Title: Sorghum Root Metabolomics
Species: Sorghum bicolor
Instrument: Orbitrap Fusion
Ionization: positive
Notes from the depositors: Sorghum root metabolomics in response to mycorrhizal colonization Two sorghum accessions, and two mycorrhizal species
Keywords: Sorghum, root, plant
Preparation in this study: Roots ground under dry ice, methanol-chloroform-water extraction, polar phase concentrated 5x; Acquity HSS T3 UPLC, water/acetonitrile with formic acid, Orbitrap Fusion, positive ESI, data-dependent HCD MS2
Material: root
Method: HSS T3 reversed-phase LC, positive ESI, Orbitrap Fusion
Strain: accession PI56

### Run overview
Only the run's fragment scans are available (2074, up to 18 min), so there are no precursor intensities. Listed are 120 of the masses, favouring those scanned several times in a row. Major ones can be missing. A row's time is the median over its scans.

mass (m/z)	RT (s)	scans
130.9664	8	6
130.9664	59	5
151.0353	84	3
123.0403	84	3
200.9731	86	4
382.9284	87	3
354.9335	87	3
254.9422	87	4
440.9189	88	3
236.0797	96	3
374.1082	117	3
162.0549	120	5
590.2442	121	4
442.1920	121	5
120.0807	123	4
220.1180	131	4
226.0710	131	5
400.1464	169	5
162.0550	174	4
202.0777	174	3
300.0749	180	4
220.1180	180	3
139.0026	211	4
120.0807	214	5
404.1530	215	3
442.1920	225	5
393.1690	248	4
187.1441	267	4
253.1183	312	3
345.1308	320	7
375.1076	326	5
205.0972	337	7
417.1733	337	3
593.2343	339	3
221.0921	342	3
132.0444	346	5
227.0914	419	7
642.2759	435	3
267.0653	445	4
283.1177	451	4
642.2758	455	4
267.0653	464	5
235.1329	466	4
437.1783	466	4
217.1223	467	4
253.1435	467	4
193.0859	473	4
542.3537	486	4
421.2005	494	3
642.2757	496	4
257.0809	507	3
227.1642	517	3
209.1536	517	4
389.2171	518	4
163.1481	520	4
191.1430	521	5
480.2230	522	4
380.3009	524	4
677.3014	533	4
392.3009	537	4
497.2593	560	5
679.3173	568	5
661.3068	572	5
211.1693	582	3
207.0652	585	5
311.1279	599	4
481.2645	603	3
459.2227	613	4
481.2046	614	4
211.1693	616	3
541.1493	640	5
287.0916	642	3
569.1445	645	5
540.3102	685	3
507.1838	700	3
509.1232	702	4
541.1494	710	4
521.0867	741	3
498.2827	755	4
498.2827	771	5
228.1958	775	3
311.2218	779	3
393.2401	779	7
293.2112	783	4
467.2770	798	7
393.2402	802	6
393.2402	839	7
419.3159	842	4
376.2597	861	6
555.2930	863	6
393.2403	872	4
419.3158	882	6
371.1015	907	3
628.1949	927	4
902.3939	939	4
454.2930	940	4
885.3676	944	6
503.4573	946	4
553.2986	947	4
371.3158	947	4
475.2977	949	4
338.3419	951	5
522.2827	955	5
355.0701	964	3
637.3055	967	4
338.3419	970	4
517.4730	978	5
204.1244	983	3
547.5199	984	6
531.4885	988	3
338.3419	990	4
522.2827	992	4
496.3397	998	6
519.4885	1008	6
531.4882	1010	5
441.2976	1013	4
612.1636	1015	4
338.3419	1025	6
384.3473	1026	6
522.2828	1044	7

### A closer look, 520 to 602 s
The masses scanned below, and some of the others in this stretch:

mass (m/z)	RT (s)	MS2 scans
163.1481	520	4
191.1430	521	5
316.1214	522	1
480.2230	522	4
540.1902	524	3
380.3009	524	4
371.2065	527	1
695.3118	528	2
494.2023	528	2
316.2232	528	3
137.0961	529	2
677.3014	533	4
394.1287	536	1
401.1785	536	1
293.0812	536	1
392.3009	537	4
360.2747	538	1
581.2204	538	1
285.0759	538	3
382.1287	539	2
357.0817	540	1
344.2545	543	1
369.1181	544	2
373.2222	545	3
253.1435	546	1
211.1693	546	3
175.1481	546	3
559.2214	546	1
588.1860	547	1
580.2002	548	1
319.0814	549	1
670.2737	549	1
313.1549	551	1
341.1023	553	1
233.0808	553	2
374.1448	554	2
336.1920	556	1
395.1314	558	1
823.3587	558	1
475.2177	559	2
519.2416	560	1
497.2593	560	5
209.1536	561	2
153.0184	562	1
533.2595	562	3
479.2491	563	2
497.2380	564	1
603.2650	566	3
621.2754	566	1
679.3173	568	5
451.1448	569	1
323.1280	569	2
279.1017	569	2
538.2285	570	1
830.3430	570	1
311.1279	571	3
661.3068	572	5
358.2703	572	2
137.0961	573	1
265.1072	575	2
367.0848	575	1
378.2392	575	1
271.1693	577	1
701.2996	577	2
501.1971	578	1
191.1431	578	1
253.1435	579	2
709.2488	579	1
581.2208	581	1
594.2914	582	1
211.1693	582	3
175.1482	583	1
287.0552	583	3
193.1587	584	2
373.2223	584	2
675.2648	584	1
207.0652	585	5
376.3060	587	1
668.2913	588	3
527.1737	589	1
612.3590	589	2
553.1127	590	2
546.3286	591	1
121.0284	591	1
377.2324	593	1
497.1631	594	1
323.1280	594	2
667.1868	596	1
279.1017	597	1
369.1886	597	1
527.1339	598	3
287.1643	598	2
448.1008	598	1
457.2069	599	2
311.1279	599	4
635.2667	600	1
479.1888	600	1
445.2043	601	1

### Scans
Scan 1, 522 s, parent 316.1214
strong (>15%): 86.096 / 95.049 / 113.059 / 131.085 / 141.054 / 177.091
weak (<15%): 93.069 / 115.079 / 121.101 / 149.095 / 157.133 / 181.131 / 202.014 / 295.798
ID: Best ion formula, uncertain: C14H22NO5S+.
Assigned peaks:
- 86.096 = C5H12N+
- 93.069 = C7H9+
- 95.049 = C6H7O+
- 113.059 = C6H9O2+
- 121.101 = C9H13+
- 131.085 = C10H11+
- 141.054 = C7H9O3+
- 149.095 = C10H13O+
- 177.091 = C11H13O2+

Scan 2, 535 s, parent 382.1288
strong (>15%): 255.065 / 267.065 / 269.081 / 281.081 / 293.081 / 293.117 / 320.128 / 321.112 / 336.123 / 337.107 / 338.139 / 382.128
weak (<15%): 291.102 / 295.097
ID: Ion formula C21H20NO6+; adduct and structure open.

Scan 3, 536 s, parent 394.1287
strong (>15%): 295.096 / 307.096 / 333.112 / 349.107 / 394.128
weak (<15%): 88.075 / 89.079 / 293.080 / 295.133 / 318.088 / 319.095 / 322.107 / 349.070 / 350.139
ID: Best ion formula, uncertain: C22H20NO6+.

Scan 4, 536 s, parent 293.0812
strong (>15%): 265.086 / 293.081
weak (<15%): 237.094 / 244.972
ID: Best ion formula, uncertain: C18H13O4+.

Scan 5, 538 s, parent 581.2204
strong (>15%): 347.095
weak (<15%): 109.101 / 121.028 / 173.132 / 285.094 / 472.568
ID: Best ion formula, uncertain: C26H38NaO13+.

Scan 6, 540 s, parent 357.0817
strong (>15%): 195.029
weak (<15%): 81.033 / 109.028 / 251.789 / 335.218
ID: Best ion formula, uncertain: C15H17O10+.
Assigned peaks:
- 109.028 = C6H5O2+
- 195.029 = C9H7O5+
Ranked candidates for C15H16O10 [M+H]+:
- O=c1oc2cc(OC3OC(CO)C(O)C(O)C3O)ccc2c(O)c1O, p=28%
- O=c1oc2cc(O)ccc2c(OC2OC(CO)C(O)C(O)C2O)c1O, p=11%
- Erioside, O=c1ccc2cc(O)c(OC3OC(CO)C(O)C(O)C3O)c(O)c2o1, p=7%
- O=c1cc(O)c2cc(OC3OC(CO)C(O)C(O)C3O)c(O)cc2o1, p=4%
- not listed, p=50%

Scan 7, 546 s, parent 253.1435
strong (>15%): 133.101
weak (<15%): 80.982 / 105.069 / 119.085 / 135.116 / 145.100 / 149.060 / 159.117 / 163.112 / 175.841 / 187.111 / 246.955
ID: C14H21O4+; most likely C14H20O4 as [M+H]+. No structure assigned.
Assigned peaks:
- 105.069 = C8H9+
- 119.085 = C9H11+
- 133.101 = C10H13+
- 135.116 = C10H15+
- 145.100 = C11H13+
- 149.060 = C9H9O2+
- 159.117 = C12H15+ loss of C2H6O4
- 163.112 = C11H15O+ loss of C3H6O3
- 187.111 = C13H15O+

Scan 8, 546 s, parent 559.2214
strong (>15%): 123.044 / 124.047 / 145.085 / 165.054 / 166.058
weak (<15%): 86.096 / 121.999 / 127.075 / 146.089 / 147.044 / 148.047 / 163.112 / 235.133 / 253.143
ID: Low-mass fragments fit 145.085 C7H13O3+, 127.075 C7H11O2+, 123.044 C7H7O2+, 86.096 C5H12N+.

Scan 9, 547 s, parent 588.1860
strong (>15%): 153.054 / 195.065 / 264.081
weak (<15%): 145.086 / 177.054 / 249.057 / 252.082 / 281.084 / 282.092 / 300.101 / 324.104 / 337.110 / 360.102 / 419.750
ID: Low-mass fragments fit 153.054 C8H9O3+, 145.086 C7H13O3+.

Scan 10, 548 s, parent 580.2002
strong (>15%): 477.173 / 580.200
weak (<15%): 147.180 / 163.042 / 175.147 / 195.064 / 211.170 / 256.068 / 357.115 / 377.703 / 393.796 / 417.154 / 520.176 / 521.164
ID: Losses from the precursor: C2H4O2 to 520.176.

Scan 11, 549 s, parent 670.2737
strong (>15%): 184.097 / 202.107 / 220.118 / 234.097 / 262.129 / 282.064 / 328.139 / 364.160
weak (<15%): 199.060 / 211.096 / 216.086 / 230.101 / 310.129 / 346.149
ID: Formula candidates: C35H41N3NaO9+ 0.15.

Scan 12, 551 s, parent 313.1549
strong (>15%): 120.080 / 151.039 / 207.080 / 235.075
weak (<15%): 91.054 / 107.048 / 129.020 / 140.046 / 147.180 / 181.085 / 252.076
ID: Likely Phe-Phe, NC(Cc1ccccc1)C(=O)NC(Cc1ccccc1)C(=O)O or a close isomer (C18H20N2O3, [M+H]+).
Assigned peaks:
- 91.054 = C7H7+
- 107.048 = C7H7O+
- 120.080 = C8H10N+
- 151.039 = C8H7O3+
- 181.085 = C10H13O3+
- 207.080 = C15H11O+
- 235.075 = C16H11O2+

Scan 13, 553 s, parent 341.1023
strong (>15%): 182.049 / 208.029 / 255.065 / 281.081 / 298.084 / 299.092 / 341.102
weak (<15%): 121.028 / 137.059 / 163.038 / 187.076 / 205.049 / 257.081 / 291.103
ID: C19H17O6+; most likely C19H16O6 as [M+H]+. No structure assigned.

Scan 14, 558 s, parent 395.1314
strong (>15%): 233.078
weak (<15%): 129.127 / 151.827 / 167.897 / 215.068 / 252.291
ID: Best ion formula, uncertain: C17H24NaO9+.
Assigned peaks:
- 129.127 = C8H17O+
- 215.068 = C11H12NaO3+
- 233.078 = C11H14NaO4+

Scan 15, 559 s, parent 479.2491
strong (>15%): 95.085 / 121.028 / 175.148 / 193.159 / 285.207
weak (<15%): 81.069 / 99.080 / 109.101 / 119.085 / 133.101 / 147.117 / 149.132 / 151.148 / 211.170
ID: Best ion formula, uncertain: C22H39O11+. This ion alone may not settle the call.
Assigned peaks:
- 81.069 = C6H9+
- 95.085 = C7H11+
- 99.080 = C6H11O+
- 109.101 = C8H13+
- 119.085 = C9H11+
- 121.028 = C7H5O2+
- 133.101 = C10H13+
- 147.117 = C11H15+
- 149.132 = C11H17+
- 151.148 = C11H19+
- 175.148 = C13H19+
- 193.159 = C13H21O+
- 211.170 = C13H23O2+

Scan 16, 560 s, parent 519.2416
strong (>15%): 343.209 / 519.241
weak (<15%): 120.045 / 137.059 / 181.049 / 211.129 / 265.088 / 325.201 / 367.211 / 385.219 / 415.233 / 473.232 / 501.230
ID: C22H40NaO12+; most likely C22H40O12 as [M+Na]+. No structure assigned.

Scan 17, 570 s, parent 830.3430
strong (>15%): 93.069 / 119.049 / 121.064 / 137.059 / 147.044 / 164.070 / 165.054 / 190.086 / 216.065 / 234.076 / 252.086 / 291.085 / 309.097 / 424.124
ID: Low-mass fragments fit 137.059 C8H9O2+, 121.064 C8H9O+, 93.069 C7H9+.

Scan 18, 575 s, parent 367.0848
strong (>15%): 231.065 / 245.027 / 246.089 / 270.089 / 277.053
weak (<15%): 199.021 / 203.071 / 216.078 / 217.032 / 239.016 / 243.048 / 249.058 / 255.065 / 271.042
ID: C17H19O7S+; most likely C17H18O7S as [M+H]+. No structure assigned.
Assigned peaks:
- 199.021 = C12H7OS+
- 217.032 = C12H9O2S+
- 231.065 = C13H11O4+
- 243.048 = C14H11O2S+
- 245.027 = C13H9O3S+
- 246.089 = C14H14O4+•
- 249.058 = C13H13O3S+
- 255.065 = C15H11O4+
- 271.042 = C15H11O3S+

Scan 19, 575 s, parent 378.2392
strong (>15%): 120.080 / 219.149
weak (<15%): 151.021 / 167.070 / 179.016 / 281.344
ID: Best ion formula, uncertain: C20H32N3O4+.
Assigned peaks:
- 120.080 = C8H10N+
- 167.070 = C9H11O3+
- 219.149 = C13H19N2O+
Ranked candidates for C20H31N3O4 [M+H]+:
- Leu-Phe-Val, CC(C)CC(N)C(=O)NC(Cc1ccccc1)C(=O)NC(C(=O)O)C(C)C, p=12%
- Phe-Leu-Val, CC(C)CC(NC(=O)C(N)Cc1ccccc1)C(=O)NC(C(=O)O)C(C)C, p=4%
- Val-Phe-Ile, CCC(C)C(NC(=O)C(Cc1ccccc1)NC(=O)C(N)C(C)C)C(=O)O, p=3%
- not listed, p=81%

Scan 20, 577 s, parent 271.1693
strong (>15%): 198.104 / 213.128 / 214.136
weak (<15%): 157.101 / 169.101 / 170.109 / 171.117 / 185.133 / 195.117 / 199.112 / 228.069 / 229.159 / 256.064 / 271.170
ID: Ion formula C18H23O2+; adduct and structure open. This ion alone may not settle the call.

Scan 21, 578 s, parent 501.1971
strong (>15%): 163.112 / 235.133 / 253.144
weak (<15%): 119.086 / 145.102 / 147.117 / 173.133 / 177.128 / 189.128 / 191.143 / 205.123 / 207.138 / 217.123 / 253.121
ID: Ion formula C23H33O12+; adduct and structure open.

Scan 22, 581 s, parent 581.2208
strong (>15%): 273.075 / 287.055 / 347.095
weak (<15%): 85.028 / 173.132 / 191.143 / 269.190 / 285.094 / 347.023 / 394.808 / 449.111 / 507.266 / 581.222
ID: C26H38NaO13+; most likely C26H38O13 as [M+Na]+. No structure assigned.

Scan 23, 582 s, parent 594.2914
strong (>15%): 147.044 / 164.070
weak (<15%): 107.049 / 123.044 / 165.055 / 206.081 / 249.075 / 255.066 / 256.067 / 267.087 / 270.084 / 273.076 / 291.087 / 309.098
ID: Best ion formula, uncertain: C30H44NO11+. This ion alone may not settle the call.
Assigned peaks:
- 123.044 = C7H7O2+
- 147.044 = C9H7O2+
- 164.070 = C9H10NO2+
- 165.055 = C9H9O3+
- 206.081 = C11H12NO3+

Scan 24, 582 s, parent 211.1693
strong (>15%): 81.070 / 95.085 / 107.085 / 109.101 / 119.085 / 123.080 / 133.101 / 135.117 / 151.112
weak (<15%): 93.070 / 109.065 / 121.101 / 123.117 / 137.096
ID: Ion formula C13H23O2+; adduct and structure open.
Assigned peaks:
- 81.070 = C6H9+
- 93.070 = C7H9+
- 95.085 = C7H11+
- 107.085 = C8H11+
- 109.065 = C7H9O+
- 109.101 = C8H13+
- 121.101 = C9H13+ loss of C4H10O2
- 123.080 = C8H11O+ loss of C5H12O
- 123.117 = C9H15+ loss of C4H8O2
- 133.101 = C10H13+
- 135.117 = C10H15+ loss of C3H8O2
- 137.096 = C9H13O+ loss of C4H10O
- 151.112 = C10H15O+ loss of C3H8O

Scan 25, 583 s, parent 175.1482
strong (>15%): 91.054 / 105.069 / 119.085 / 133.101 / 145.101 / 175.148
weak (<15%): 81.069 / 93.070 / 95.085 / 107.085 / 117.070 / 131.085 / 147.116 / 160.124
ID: Ion formula C13H19+; adduct and structure open.
Assigned peaks:
- 81.069 = C6H9+ loss of C7H10
- 91.054 = C7H7+ loss of C6H12
- 93.070 = C7H9+ loss of C6H10
- 95.085 = C7H11+ loss of C6H8
- 105.069 = C8H9+ loss of C5H10
- 107.085 = C8H11+ loss of C5H8
- 117.070 = C9H9+ loss of C4H10
- 119.085 = C9H11+ loss of C4H8
- 131.085 = C10H11+ loss of C3H8
- 133.101 = C10H13+ loss of C3H6
- 145.101 = C11H13+ loss of C2H6
- 147.116 = C11H15+ loss of C2H4
- 175.148 = C13H19+ (precursor)

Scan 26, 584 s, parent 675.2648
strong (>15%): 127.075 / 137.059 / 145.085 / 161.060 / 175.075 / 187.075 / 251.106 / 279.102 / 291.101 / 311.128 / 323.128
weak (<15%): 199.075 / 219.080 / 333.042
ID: Best ion formula, uncertain: C34H43O14+.
Assigned peaks:
- 127.075 = C7H11O2+
- 137.059 = C8H9O2+
- 145.085 = C7H13O3+
- 161.060 = C10H9O2+
- 175.075 = C11H11O2+
- 187.075 = C12H11O2+
- 199.075 = C13H11O2+
- 219.080 = C16H11O+
- 251.106 = C17H15O2+
- 279.102 = C18H15O3+
- 291.101 = C19H15O3+

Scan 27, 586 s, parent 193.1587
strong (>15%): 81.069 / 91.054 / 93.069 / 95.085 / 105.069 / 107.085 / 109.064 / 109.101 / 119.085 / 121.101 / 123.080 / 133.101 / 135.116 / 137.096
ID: Ion formula C13H21O+; adduct and structure open.
Assigned peaks:
- 81.069 = C6H9+
- 91.054 = C7H7+
- 93.069 = C7H9+
- 95.085 = C7H11+ loss of C6H10O
- 105.069 = C8H9+ loss of C5H12O
- 107.085 = C8H11+ loss of C5H10O
- 109.064 = C7H9O+ loss of C6H12
- 109.101 = C8H13+ loss of C5H8O
- 119.085 = C9H11+ loss of C4H10O
- 121.101 = C9H13+ loss of C4H8O
- 123.080 = C8H11O+ loss of C5H10
- 133.101 = C10H13+ loss of C3H8O
- 135.116 = C10H15+ loss of C3H6O
- 137.096 = C9H13O+ loss of C4H8

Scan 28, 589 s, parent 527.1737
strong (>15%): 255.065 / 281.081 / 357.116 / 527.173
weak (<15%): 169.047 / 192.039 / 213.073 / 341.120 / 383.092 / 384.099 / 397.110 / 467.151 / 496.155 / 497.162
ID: C22H32NaO13+; most likely C22H32O13 as [M+Na]+. No structure assigned.
Assigned peaks:
- 169.047 = C6H10NaO4+
- 192.039 = C8H9NaO4+•
- 213.073 = C8H14NaO5+
- 255.065 = C15H11O4+
- 281.081 = C17H13O4+
- 341.120 = C14H22NaO8+
- 397.110 = C16H22NaO10+
- 467.151 = C20H28NaO11+ loss of C2H4O2
- 496.155 = C21H29NaO12+•
- 497.162 = C21H30NaO12+ loss of CH2O
- 527.173 = C22H32NaO13+ (precursor)

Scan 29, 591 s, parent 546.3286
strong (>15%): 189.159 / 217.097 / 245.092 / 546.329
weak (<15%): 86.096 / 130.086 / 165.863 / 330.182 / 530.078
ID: Low-mass fragments fit 130.086 C6H12NO2+, 86.096 C5H12N+.

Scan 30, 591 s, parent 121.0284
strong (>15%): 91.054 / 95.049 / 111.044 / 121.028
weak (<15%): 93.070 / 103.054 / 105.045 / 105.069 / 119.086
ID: Ion formula C7H5O2+; adduct and structure open. Some main peaks are unassigned, so the spectrum may be mixed.

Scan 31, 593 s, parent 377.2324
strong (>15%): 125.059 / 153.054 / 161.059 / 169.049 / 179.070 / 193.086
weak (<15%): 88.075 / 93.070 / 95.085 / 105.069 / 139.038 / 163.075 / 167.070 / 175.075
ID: C22H33O5+; most likely C22H32O5 as [M+H]+. No structure assigned.
Assigned peaks:
- 93.070 = C7H9+
- 95.085 = C7H11+
- 105.069 = C8H9+
- 125.059 = C7H9O2+
- 139.038 = C7H7O3+
- 153.054 = C8H9O3+
- 161.059 = C10H9O2+
- 163.075 = C10H11O2+
- 167.070 = C9H11O3+
- 169.049 = C8H9O4+
- 175.075 = C11H11O2+
- 179.070 = C10H11O3+
- 193.086 = C11H13O3+

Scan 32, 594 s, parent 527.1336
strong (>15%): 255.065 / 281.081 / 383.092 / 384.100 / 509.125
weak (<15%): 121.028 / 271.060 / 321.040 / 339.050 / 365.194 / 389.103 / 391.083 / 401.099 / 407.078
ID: C30H23O9+; most likely C30H22O9 as [M+H]+. No structure assigned.

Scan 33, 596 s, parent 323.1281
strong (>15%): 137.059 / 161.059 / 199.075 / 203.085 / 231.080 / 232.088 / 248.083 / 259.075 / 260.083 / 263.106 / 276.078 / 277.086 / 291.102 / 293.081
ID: Ion formula C20H19O4+; adduct and structure open.
Assigned peaks:
- 137.059 = C8H9O2+
- 161.059 = C10H9O2+
- 199.075 = C13H11O2+
- 203.085 = C16H11+
- 231.080 = C17H11O+ loss of C3H8O3
- 232.088 = C17H12O+•
- 248.083 = C17H12O2+•
- 259.075 = C18H11O2+
- 260.083 = C18H12O2+•
- 263.106 = C18H15O2+ loss of C2H4O2
- 276.078 = C18H12O3+•
- 291.102 = C19H15O3+ loss of CH4O

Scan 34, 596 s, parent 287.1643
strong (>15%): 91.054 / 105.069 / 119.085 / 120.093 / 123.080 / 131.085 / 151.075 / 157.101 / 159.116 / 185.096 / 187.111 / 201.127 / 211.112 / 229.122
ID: C18H23O3+; most likely C18H22O3 as [M+H]+. No structure assigned.
Assigned peaks:
- 91.054 = C7H7+
- 105.069 = C8H9+
- 119.085 = C9H11+
- 120.093 = C9H12+•
- 123.080 = C8H11O+
- 131.085 = C10H11+
- 151.075 = C9H11O2+
- 157.101 = C12H13+
- 159.116 = C12H15+
- 185.096 = C13H13O+
- 187.111 = C13H15O+
- 201.127 = C14H17O+ loss of C4H6O2
- 211.112 = C15H15O+ loss of C3H8O2
- 229.122 = C15H17O2+ loss of C3H6O

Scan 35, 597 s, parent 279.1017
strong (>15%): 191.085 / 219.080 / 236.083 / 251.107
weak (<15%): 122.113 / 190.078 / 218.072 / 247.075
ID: Ion formula C18H15O3+; adduct and structure open.
Assigned peaks:
- 191.085 = C15H11+ loss of C3H4O3
- 218.072 = C16H10O+•
- 219.080 = C16H11O+ loss of C2H4O2
- 236.083 = C16H12O2+•
- 247.075 = C17H11O2+ loss of CH4O
- 251.107 = C17H15O2+ loss of CO

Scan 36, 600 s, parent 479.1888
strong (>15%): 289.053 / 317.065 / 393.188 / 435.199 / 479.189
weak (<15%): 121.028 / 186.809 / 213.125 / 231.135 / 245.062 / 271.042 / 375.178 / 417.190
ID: C22H32NaO10+; most likely C22H32O10 as [M+Na]+. No structure assigned.

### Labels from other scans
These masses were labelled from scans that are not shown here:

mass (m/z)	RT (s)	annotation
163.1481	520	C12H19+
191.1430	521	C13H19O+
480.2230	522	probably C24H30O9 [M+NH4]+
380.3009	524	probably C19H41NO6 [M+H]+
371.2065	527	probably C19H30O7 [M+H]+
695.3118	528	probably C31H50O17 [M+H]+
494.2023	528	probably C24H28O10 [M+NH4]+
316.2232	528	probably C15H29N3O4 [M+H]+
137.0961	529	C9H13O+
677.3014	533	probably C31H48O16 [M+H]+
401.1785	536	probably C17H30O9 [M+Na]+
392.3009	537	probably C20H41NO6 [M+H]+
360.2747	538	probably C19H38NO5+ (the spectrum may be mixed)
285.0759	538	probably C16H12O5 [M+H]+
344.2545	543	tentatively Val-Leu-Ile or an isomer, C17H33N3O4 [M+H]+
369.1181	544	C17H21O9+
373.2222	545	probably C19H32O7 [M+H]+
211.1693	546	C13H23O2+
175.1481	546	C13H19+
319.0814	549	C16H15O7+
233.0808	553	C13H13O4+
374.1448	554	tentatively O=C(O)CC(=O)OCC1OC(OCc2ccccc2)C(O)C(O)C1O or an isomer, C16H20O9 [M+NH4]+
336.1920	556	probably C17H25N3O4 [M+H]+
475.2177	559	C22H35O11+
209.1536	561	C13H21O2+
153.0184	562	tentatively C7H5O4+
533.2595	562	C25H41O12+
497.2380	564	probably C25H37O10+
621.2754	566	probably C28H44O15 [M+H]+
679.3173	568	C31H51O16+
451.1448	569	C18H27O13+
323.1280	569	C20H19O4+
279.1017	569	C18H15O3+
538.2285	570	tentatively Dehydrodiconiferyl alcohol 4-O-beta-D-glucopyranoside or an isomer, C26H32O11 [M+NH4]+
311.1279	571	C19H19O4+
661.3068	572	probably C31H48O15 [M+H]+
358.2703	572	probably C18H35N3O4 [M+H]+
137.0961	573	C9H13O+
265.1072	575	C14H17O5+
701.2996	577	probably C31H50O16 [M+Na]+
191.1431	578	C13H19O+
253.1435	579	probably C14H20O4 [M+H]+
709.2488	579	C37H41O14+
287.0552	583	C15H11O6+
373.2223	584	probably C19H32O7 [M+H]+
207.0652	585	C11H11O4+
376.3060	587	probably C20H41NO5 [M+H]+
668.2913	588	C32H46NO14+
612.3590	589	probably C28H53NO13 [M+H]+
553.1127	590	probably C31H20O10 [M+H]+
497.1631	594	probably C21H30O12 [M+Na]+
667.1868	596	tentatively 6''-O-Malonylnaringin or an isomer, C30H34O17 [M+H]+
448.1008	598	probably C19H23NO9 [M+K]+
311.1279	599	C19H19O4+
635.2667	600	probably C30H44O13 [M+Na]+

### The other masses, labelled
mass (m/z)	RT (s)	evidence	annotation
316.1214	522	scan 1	tentatively C14H22NO5S+
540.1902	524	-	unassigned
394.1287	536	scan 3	tentatively C22H20NO6+
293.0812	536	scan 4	tentatively C18H13O4+
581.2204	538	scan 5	tentatively C26H38NaO13+
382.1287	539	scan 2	probably C21H20NO6+
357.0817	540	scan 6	tentatively C15H17O10+
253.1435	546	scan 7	probably C14H20O4 [M+H]+
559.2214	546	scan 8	unassigned
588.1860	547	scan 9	unassigned
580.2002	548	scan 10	unassigned
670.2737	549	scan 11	unassigned
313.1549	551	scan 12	likely Phe-Phe or an isomer, C18H20N2O3 [M+H]+
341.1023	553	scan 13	probably C19H16O6 [M+H]+
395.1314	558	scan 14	tentatively C17H24NaO9+
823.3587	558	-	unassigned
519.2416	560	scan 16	probably C22H40O12 [M+Na]+
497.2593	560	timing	probably [M+H]+ of the molecule that gives 519.2416 (C22H40O12)
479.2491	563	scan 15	tentatively C22H39O11+
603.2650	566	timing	probably [M+H-H2O]+ of the molecule that gives 621.2754 (C28H44O15)
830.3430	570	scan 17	unassigned
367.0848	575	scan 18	probably C17H18O7S [M+H]+
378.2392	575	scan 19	tentatively C20H32N3O4+
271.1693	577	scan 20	probably C18H23O2+
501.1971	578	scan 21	probably C23H33O12+
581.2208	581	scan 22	probably C26H38O13 [M+Na]+
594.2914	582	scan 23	tentatively C30H44NO11+
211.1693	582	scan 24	C13H23O2+
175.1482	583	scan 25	C13H19+
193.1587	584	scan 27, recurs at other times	C13H21O+ (perhaps background, or a peak's tail)
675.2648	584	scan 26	tentatively C34H43O14+
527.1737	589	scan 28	probably C22H32O13 [M+Na]+
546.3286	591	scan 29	unassigned
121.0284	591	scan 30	probably C7H5O2+ (the spectrum may be mixed)
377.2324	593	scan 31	probably C22H32O5 [M+H]+
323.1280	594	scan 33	C20H19O4+
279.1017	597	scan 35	C18H15O3+
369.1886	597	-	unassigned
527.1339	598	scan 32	probably C30H22O9 [M+H]+
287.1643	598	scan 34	probably C18H22O3 [M+H]+
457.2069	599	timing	probably [M+H]+ of the molecule that gives 479.1888 (C22H32O10)
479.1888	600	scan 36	probably C22H32O10 [M+Na]+
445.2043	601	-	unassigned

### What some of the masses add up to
- At 560 s, 2 masses probably come from one molecule, C22H40O12: 519.2416 [M+Na]+ and 497.2593 [M+H]+.
- At 566 s, 2 masses probably come from one molecule, C28H44O15: 621.2754 [M+H]+ and 603.2650 [M+H-H2O]+.
- At 600 s, 2 masses probably come from one molecule, C22H32O10: 479.1888 [M+Na]+ and 457.2069 [M+H]+.